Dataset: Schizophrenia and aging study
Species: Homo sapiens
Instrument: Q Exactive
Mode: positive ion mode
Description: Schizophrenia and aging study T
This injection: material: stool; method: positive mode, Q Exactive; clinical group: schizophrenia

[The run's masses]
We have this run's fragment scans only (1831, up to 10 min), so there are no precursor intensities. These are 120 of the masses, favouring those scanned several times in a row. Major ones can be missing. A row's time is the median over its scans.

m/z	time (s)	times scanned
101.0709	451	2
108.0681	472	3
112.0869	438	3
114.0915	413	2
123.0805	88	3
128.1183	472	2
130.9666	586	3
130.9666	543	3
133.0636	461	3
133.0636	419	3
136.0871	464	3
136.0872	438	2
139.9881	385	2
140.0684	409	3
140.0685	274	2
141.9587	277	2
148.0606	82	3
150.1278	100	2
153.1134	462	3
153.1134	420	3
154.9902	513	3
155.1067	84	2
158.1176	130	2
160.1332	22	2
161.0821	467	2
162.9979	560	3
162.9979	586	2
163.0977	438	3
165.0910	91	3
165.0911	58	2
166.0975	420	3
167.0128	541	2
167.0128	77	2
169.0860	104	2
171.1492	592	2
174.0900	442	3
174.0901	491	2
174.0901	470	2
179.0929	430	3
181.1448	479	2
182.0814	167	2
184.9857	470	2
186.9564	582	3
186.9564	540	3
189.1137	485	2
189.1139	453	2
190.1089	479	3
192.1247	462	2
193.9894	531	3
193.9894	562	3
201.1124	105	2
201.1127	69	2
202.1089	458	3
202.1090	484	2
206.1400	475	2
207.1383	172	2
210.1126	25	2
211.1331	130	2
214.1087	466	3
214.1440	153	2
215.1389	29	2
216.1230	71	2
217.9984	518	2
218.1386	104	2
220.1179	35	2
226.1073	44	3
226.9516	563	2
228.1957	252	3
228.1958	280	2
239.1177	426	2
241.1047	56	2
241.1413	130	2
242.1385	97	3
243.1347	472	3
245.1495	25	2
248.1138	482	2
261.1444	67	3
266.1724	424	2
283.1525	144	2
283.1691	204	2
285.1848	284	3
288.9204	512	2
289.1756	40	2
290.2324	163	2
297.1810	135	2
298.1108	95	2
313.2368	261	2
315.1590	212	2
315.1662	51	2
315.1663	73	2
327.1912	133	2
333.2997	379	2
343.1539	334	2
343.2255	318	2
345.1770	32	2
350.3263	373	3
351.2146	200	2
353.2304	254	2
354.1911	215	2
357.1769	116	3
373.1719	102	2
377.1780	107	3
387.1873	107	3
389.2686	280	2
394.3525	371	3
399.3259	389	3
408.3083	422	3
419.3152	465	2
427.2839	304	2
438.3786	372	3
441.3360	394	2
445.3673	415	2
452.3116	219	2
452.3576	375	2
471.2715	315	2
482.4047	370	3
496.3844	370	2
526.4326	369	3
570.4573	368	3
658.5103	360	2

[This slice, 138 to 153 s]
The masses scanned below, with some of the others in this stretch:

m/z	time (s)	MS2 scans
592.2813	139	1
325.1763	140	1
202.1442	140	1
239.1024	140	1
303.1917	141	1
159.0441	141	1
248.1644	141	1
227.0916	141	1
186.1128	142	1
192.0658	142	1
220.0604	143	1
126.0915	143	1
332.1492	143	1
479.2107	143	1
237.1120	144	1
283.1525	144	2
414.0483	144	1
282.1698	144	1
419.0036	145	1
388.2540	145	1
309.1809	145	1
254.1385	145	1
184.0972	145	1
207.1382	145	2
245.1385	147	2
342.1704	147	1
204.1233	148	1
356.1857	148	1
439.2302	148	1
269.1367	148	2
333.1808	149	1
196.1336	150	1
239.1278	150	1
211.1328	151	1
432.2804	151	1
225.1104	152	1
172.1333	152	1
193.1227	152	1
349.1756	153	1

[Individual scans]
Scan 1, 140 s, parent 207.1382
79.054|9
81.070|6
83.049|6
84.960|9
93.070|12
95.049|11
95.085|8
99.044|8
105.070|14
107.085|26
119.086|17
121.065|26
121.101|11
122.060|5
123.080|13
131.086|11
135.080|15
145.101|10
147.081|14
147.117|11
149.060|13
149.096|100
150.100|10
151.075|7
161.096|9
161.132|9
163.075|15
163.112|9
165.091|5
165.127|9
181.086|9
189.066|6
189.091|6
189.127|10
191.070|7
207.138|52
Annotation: The ion is C13H19O2+. (p = 1.00).
Peak formulas, by exact mass: 207.138: precursor; 189.127: C13H17O+ (H2O lost); 165.127: C11H17O+ (C2H2O lost); 165.091: C10H13O2+ (C3H6 lost); 163.112: C11H15O+ (C2H4O lost); 163.075: C10H11O2+ (C3H8 lost); 161.132: C12H17+ (CH2O2 lost); 161.096: C11H13O+ (C2H6O lost); 151.075: C9H11O2+ (C4H8 lost); 149.096: C10H13O+ (C3H6O lost); 149.060: C9H9O2+ (C4H10 lost); 147.117: C11H15+ (C2H4O2 lost); 147.081: C10H11O+ (C3H8O lost); 145.101: C11H13+ (C2H6O2 lost); 135.080: C9H11O+ (C4H8O lost); 131.086: C10H11+ (C3H8O2 lost); 123.080: C8H11O+ (C5H8O lost); 121.101: C9H13+ (C4H6O2 lost); 121.065: C8H9O+ (C5H10O lost); 119.086: C9H11+ (C4H8O2 lost); 107.085: C8H11+ (C5H8O2 lost); 105.070: C8H9+ (C5H10O2 lost); 99.044: C5H7O2+ (C8H12 lost); 95.085: C7H11+ (C6H8O2 lost); 95.049: C6H7O+ (C7H12O lost); 93.070: C7H9+ (C6H10O2 lost); 83.049: C5H7O+ (C8H12O lost); 81.070: C6H9+ (C7H10O2 lost); 79.054: C6H7+ (C7H12O2 lost)

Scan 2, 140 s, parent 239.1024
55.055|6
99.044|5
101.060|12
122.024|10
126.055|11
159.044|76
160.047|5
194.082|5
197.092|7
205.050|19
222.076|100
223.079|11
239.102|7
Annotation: The ion is C11H15N2O4+. (p = 0.98).
Peak formulas, by exact mass: 239.102: precursor; 222.076: C11H12NO4+ (NH3 lost); 197.092: C9H13N2O3+ (C2H2O lost); 194.082: C10H12NO3+ (CH3NO lost); 159.044: C10H7O2+; 126.055: C6H8NO2+ (C5H7NO2 lost); 122.024: C6H4NO2+ (C5H11NO2 lost); 101.060: C5H9O2+ (C6H6N2O2 lost); 99.044: C5H7O2+ (C6H8N2O2 lost); 55.055: C4H7+ (C7H8N2O4 lost)

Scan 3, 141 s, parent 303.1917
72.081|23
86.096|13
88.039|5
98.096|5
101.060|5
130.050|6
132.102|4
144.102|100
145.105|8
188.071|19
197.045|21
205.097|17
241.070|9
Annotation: Ion C14H27N2O5+, likely [M+H]+ of C14H26N2O5; structure open. (p = 0.91). Class: Carboxylic acids and derivatives. This scan alone may not settle the call.
Peak formulas, by exact mass: 205.097: C11H13N2O2+; 144.102: C7H14NO2+ (C7H13NO3 lost); 132.102: C6H14NO2+ (C8H13NO3 lost); 130.050: C5H8NO3+ (C9H19NO2 lost); 101.060: C5H9O2+; 98.096: C6H12N+; 88.039: C3H6NO2+; 86.096: C5H12N+; 72.081: C4H10N+

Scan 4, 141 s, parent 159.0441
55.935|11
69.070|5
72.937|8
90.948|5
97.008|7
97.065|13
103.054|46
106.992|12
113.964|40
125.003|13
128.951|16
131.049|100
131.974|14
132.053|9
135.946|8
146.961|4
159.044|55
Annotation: The ion is C10H7O2+. This ion alone may not settle the call. (p = 0.92).
Peak formulas, by exact mass: 159.044: precursor; 131.049: C9H7O+ (CO lost); 103.054: C8H7+ (C2O2 lost)

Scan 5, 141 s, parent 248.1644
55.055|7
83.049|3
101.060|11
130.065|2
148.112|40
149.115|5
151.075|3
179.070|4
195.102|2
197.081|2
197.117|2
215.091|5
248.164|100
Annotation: The ion is C15H22NO2+. (p = 1.00).
Peak formulas, by exact mass: 248.164: precursor; 151.075: C9H11O2+ (C6H11N lost); 148.112: C10H14N+ (C5H8O2 lost); 130.065: C9H8N+ (C6H14O2 lost); 101.060: C5H9O2+ (C10H13N lost); 83.049: C5H7O+ (C10H15NO lost); 55.055: C4H7+ (C11H15NO2 lost)

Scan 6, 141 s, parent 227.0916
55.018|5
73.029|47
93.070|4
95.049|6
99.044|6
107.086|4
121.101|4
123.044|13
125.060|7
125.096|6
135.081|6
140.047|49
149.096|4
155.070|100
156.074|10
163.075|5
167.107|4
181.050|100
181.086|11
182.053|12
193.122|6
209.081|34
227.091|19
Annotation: The ion is C11H15O5+. (p = 1.00). Class: Organooxygen compounds.
Peak formulas, by exact mass: 227.091: precursor; 209.081: C11H13O4+ (H2O lost); 181.086: C10H13O3+ (CH2O2 lost); 181.050: C9H9O4+ (C2H6O lost); 163.075: C10H11O2+ (CH2O2 + H2O lost); 155.070: C8H11O3+ (C3H4O2 lost); 149.096: C10H13O+ (CH2O4 lost); 140.047: C7H8O3+•; 135.081: C9H11O+ (C2H4O4 lost); 125.096: C8H13O+ (C3H2O4 lost); 125.060: C7H9O2+ (C4H6O3 lost); 123.044: C7H7O2+ (C4H8O3 lost); 121.101: C9H13+ (C2H2O5 lost); 107.086: C8H11+ (C3H4O5 lost); 99.044: C5H7O2+ (C6H8O3 lost); 95.049: C6H7O+ (C5H8O4 lost); 93.070: C7H9+ (C4H6O5 lost); 73.029: C3H5O2+ (C8H10O3 lost); 55.018: C3H3O+ (C8H12O4 lost)

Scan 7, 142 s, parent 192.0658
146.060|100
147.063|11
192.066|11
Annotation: The ion is C10H10NO3+. (p = 0.99). Class: Indoles and derivatives. Possibly formed in the source.
Peak formulas, by exact mass: 192.066: precursor; 146.060: C9H8NO+ (CH2O2 lost)

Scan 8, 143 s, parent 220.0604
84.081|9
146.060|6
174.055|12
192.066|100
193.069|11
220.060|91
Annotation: Tentatively 4-hydroxy-8-methoxyquinoline-2-carboxylic acid, COc1cccc2c(O)cc(C(=O)O)nc12 (C11H9NO4, [M+H]+). (p = 0.54). Class: Quinolines and derivatives.
Chance of each structure for C11H9NO4 [M+H]+: 4-hydroxy-8-methoxyquinoline-2-carboxylic acid, COc1cccc2c(O)cc(C(=O)O)nc12 0.54; none of these 0.46
Peak formulas, by exact mass: 220.060: precursor; 192.066: C10H10NO3+ (CO lost); 174.055: C10H8NO2+ (CH2O2 lost); 146.060: C9H8NO+ (C2H2O3 lost)

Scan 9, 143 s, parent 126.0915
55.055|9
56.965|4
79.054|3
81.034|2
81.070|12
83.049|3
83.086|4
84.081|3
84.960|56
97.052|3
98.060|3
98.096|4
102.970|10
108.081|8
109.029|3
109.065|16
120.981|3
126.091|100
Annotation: The ion is C7H12NO+.

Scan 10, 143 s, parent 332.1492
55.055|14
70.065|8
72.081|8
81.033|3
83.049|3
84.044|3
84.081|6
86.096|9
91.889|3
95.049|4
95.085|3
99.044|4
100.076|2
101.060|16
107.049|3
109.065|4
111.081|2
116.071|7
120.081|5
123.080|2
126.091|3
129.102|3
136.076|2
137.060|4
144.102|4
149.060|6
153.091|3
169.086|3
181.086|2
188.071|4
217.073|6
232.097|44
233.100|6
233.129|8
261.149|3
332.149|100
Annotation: Ion C18H22NO5+, likely [M+H]+ of C18H21NO5; structure open. (p = 0.79).
Chance of each structure for C18H21NO5 [M+H]+: Undulatine, COc1c2c(cc3c1OCO3)C13CCN(C2)C1CC(OC)C1OC13 0.20; COc1c2c(cc3c1C14CCN(C3)C1CC(OC)C1OC14)OCO2 0.13; none of these 0.67
Peak formulas, by exact mass: 332.149: precursor; 261.149: C16H21O3+ (C2HNO2 lost); 232.097: C13H14NO3+ (C5H8O2 lost); 217.073: C12H11NO3+•; 188.071: C11H10NO2+ (C7H12O3 lost); 181.086: C10H13O3+ (C8H9NO2 lost); 169.086: C9H13O3+ (C9H9NO2 lost); 153.091: C9H13O2+ (C9H9NO3 lost); 149.060: C9H9O2+ (C9H13NO3 lost); 144.102: C7H14NO2+ (C11H8O3 lost); 137.060: C8H9O2+ (C10H13NO3 lost); 136.076: C8H10NO+ (C10H12O4 lost); 126.091: C7H12NO+; 123.080: C8H11O+; 120.081: C8H10N+; 116.071: C5H10NO2+; 111.081: C7H11O+; 109.065: C7H9O+; 107.049: C7H7O+; 101.060: C5H9O2+; 100.076: C5H10NO+; 99.044: C5H7O2+; 95.085: C7H11+; 95.049: C6H7O+; 86.096: C5H12N+; 84.081: C5H10N+; 84.044: C4H6NO+; 83.049: C5H7O+; 81.033: C5H5O+; 72.081: C4H10N+; 70.065: C4H8N+; 55.055: C4H7+

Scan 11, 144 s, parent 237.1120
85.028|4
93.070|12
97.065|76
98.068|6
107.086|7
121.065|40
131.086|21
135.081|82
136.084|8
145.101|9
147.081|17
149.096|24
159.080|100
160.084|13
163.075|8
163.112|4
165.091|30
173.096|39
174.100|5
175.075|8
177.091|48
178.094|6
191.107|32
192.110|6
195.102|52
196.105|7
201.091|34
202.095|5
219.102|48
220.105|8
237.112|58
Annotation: The ion is C13H17O4+. (p = 1.00).
Peak formulas, by exact mass: 237.112: precursor; 219.102: C13H15O3+ (H2O lost); 201.091: C13H13O2+ (2 H2O lost); 195.102: C11H15O3+ (C2H2O lost); 191.107: C12H15O2+ (CH2O2 lost); 177.091: C11H13O2+ (C2H4O2 lost); 175.075: C11H11O2+ (C2H6O2 lost); 173.096: C12H13O+ (CH2O2 + H2O lost); 165.091: C10H13O2+ (C3H4O2 lost); 163.112: C11H15O+ (C2H2O3 lost); 163.075: C10H11O2+ (C3H6O2 lost); 159.080: C11H11O+ (C2H6O3 lost); 149.096: C10H13O+ (C3H4O3 lost); 147.081: C10H11O+ (C3H6O3 lost); 145.101: C11H13+ (C2H4O4 lost); 135.081: C9H11O+ (C4H6O3 lost); 131.086: C10H11+ (C3H6O4 lost); 121.065: C8H9O+ (C5H8O3 lost); 107.086: C8H11+ (C5H6O4 lost); 97.065: C6H9O+ (C7H8O3 lost); 93.070: C7H9+ (C6H8O4 lost); 85.028: C4H5O2+ (C9H12O2 lost)

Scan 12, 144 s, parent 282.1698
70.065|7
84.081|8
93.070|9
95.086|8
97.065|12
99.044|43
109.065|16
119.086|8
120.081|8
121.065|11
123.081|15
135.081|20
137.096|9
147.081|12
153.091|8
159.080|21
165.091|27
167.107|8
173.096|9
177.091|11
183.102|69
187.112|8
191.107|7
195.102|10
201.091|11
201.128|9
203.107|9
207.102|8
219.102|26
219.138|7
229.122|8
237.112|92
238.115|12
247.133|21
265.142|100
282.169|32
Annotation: Tentative composition C15H24NO4+. (p = 0.90).
Peak formulas, by exact mass: 282.169: precursor; 247.133: C15H19O3+ (H2O + NH3 lost); 237.112: C13H17O4+ (C2H7N lost); 229.122: C15H17O2+ (2 H2O + NH3 lost); 219.138: C14H19O2+ (CH5NO2 lost); 219.102: C13H15O3+; 207.102: C12H15O3+ (C3H9NO lost); 203.107: C13H15O2+; 201.128: C14H17O+; 201.091: C13H13O2+; 195.102: C11H15O3+ (C4H9NO lost); 191.107: C12H15O2+ (C3H9NO2 lost); 187.112: C13H15O+; 183.102: C10H15O3+ (C5H9NO lost); 177.091: C11H13O2+ (C4H11NO2 lost); 173.096: C12H13O+; 167.107: C10H15O2+ (C5H9NO2 lost); 165.091: C10H13O2+ (C5H11NO2 lost); 153.091: C9H13O2+ (C6H11NO2 lost); 147.081: C10H11O+ (C5H13NO3 lost); 137.096: C9H13O+ (C6H11NO3 lost); 135.081: C9H11O+ (C6H13NO3 lost); 123.081: C8H11O+ (C7H13NO3 lost); 121.065: C8H9O+ (C7H15NO3 lost); 120.081: C8H10N+ (C7H14O4 lost); 119.086: C9H11+ (C6H13NO4 lost); 109.065: C7H9O+ (C8H15NO3 lost); 99.044: C5H7O2+ (C10H17NO2 lost); 97.065: C6H9O+ (C9H15NO3 lost); 95.086: C7H11+ (C8H13NO4 lost); 93.070: C7H9+ (C8H15NO4 lost); 84.081: C5H10N+ (C10H14O4 lost); 70.065: C4H8N+

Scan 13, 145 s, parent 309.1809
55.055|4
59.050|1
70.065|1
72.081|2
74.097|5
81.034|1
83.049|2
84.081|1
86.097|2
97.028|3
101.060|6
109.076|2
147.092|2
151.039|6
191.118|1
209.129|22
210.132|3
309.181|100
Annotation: Tentative composition C16H25N2O4+. (p = 0.58).
Peak formulas, by exact mass: 309.181: precursor; 209.129: C11H17N2O2+ (C5H8O2 lost); 191.118: C11H15N2O+ (C5H10O3 lost); 151.039: C8H7O3+ (C8H18N2O lost); 147.092: C9H11N2+ (C7H14O4 lost); 109.076: C6H9N2+; 101.060: C5H9O2+; 97.028: C5H5O2+; 86.097: C5H12N+; 84.081: C5H10N+; 83.049: C5H7O+; 81.034: C5H5O+; 74.097: C4H12N+; 72.081: C4H10N+; 70.065: C4H8N+; 59.050: C3H7O+; 55.055: C4H7+

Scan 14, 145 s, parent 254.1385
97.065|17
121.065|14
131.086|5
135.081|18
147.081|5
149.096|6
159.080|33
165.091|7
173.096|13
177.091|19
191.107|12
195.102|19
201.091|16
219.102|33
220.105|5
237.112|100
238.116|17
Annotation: The ion is C13H20NO4+. (p = 1.00).
Peak formulas, by exact mass: 237.112: C13H17O4+ (NH3 lost); 219.102: C13H15O3+ (H2O + NH3 lost); 201.091: C13H13O2+ (2 H2O + NH3 lost); 195.102: C11H15O3+ (C2H5NO lost); 191.107: C12H15O2+ (CH5NO2 lost); 177.091: C11H13O2+ (C2H7NO2 lost); 173.096: C12H13O+; 165.091: C10H13O2+ (C3H7NO2 lost); 159.080: C11H11O+; 149.096: C10H13O+ (C3H7NO3 lost); 147.081: C10H11O+ (C3H9NO3 lost); 135.081: C9H11O+ (C4H9NO3 lost); 131.086: C10H11+ (C3H9NO4 lost); 121.065: C8H9O+ (C5H11NO3 lost); 97.065: C6H9O+ (C7H11NO3 lost)

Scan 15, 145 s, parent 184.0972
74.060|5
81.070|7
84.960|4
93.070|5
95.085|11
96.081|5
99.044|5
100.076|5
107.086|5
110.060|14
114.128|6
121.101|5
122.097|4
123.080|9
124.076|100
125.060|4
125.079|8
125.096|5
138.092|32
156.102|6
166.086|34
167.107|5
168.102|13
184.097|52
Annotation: Ion C9H14NO3+, likely [M+H]+ of C9H13NO3; structure open. (p = 0.88).
Chance of each structure for C9H13NO3 [M+H]+: CC1(C)OC(=O)C2C(=O)NCCC21 0.07; O=C(O)CC12CCCN1C(=O)CC2 (in silico) 0.04; none of these 0.89
Peak formulas, by exact mass: 184.097: precursor; 166.086: C9H12NO2+ (H2O lost); 156.102: C8H14NO2+ (CO lost); 138.092: C8H12NO+ (CH2O2 lost); 125.096: C8H13O+ (CHNO2 lost); 125.060: C7H9O2+ (C2H5NO lost); 124.076: C7H10NO+ (C2H4O2 lost); 123.080: C8H11O+ (CH3NO2 lost); 122.097: C8H12N+ (CH2O3 lost); 110.060: C6H8NO+ (C3H6O2 lost); 107.086: C8H11+ (CH3NO3 lost); 100.076: C5H10NO+ (C4H4O2 lost); 99.044: C5H7O2+ (C4H7NO lost); 96.081: C6H10N+ (C3H4O3 lost); 95.085: C7H11+ (C2H3NO3 lost); 93.070: C7H9+ (C2H5NO3 lost); 81.070: C6H9+ (C3H5NO3 lost); 74.060: C3H8NO+ (C6H6O2 lost)

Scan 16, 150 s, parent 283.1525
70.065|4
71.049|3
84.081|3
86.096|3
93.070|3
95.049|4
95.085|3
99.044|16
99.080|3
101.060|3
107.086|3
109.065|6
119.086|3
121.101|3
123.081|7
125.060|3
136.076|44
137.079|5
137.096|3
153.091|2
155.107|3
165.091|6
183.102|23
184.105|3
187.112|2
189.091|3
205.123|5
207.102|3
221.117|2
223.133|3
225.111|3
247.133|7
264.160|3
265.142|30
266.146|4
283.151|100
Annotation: Tentative composition C13H24NaO5+. This scan alone may not settle the call. (p = 0.67).
Peak formulas, by exact mass: 283.151: precursor; 265.142: C13H22NaO4+ (H2O lost); 223.133: C13H19O3+; 205.123: C13H17O2+; 187.112: C13H15O+; 183.102: C10H15O3+; 165.091: C10H13O2+; 155.107: C9H15O2+ (C4H9NaO3 lost); 153.091: C9H13O2+; 137.096: C9H13O+; 125.060: C7H9O2+; 123.081: C8H11O+; 121.101: C9H13+; 119.086: C9H11+; 109.065: C7H9O+; 107.086: C8H11+; 101.060: C5H9O2+ (C8H15NaO3 lost); 99.080: C6H11O+ (C7H13NaO4 lost); 99.044: C5H7O2+ (C8H17NaO3 lost); 95.085: C7H11+ (C6H13NaO5 lost); 95.049: C6H7O+; 93.070: C7H9+; 71.049: C4H7O+

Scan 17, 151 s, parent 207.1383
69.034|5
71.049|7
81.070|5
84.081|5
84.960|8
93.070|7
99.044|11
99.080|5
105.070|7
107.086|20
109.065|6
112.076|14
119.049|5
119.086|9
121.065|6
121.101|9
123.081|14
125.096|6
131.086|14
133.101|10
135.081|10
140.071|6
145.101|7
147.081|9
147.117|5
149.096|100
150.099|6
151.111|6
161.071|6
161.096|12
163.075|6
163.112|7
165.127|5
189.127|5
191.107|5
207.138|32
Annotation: The ion is C13H19O2+. (p = 1.00).
Peak formulas, by exact mass: 207.138: precursor; 191.107: C12H15O2+ (CH4 lost); 189.127: C13H17O+ (H2O lost); 165.127: C11H17O+ (C2H2O lost); 163.112: C11H15O+ (C2H4O lost); 163.075: C10H11O2+ (C3H8 lost); 161.096: C11H13O+ (C2H6O lost); 151.111: C10H15O+ (C3H4O lost); 149.096: C10H13O+ (C3H6O lost); 147.117: C11H15+ (C2H4O2 lost); 147.081: C10H11O+ (C3H8O lost); 145.101: C11H13+ (C2H6O2 lost); 135.081: C9H11O+ (C4H8O lost); 133.101: C10H13+ (C3H6O2 lost); 131.086: C10H11+ (C3H8O2 lost); 125.096: C8H13O+ (C5H6O lost); 123.081: C8H11O+ (C5H8O lost); 121.101: C9H13+ (C4H6O2 lost); 121.065: C8H9O+ (C5H10O lost); 119.086: C9H11+ (C4H8O2 lost); 119.049: C8H7O+ (C5H12O lost); 109.065: C7H9O+ (C6H10O lost); 107.086: C8H11+ (C5H8O2 lost); 105.070: C8H9+ (C5H10O2 lost); 99.080: C6H11O+ (C7H8O lost); 99.044: C5H7O2+ (C8H12 lost); 93.070: C7H9+ (C6H10O2 lost); 81.070: C6H9+ (C7H10O2 lost); 71.049: C4H7O+ (C9H12O lost); 69.034: C4H5O+ (C9H14O lost)

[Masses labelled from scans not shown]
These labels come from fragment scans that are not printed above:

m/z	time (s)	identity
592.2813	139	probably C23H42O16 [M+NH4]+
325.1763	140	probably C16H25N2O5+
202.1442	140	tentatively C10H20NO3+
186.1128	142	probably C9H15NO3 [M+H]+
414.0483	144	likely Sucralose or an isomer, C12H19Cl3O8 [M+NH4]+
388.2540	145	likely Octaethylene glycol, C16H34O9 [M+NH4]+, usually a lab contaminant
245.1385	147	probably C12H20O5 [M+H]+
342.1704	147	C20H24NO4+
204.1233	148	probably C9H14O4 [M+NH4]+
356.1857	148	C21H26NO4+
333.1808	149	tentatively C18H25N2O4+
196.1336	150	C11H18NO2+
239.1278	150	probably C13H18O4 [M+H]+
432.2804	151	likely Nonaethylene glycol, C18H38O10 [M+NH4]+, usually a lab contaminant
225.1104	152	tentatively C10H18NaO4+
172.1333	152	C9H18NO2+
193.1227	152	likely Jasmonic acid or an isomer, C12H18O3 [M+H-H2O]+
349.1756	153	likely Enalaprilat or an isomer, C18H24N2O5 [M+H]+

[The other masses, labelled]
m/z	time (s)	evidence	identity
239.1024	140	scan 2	C11H15N2O4+
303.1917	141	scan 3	probably C14H26N2O5 [M+H]+
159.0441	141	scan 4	probably C10H7O2+
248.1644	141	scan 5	C15H22NO2+
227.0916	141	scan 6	C11H15O5+
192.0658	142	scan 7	C10H10NO3+
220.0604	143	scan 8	tentatively 4-hydroxy-8-methoxyquinoline-2-carboxylic acid, C11H9NO4 [M+H]+
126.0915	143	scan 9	probably C7H12NO+
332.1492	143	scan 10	probably C18H21NO5 [M+H]+
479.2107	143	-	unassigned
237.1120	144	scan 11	C13H17O4+
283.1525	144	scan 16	tentatively C13H24NaO5+
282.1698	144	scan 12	tentatively C15H24NO4+
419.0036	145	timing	probably [M+Na]+ of the molecule that gives 414.0483 (likely Sucralose or an isomer)
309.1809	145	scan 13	tentatively C16H25N2O4+
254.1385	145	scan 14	C13H20NO4+
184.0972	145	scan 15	probably C9H13NO3 [M+H]+
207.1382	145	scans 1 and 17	C13H19O2+
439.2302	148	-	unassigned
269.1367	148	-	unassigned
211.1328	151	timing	probably [M+H]+ of the molecule that gives 193.1227 (likely Jasmonic acid or an isomer)

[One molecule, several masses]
- At 144 s, 2 masses probably come from one molecule, likely Sucralose or an isomer (C12H19Cl3O8): 414.0483 [M+NH4]+ and 419.0036 [M+Na]+.
- At 152 s, 2 masses probably come from one molecule, likely Jasmonic acid or an isomer (C12H18O3): 193.1227 [M+H-H2O]+ and 211.1328 [M+H]+.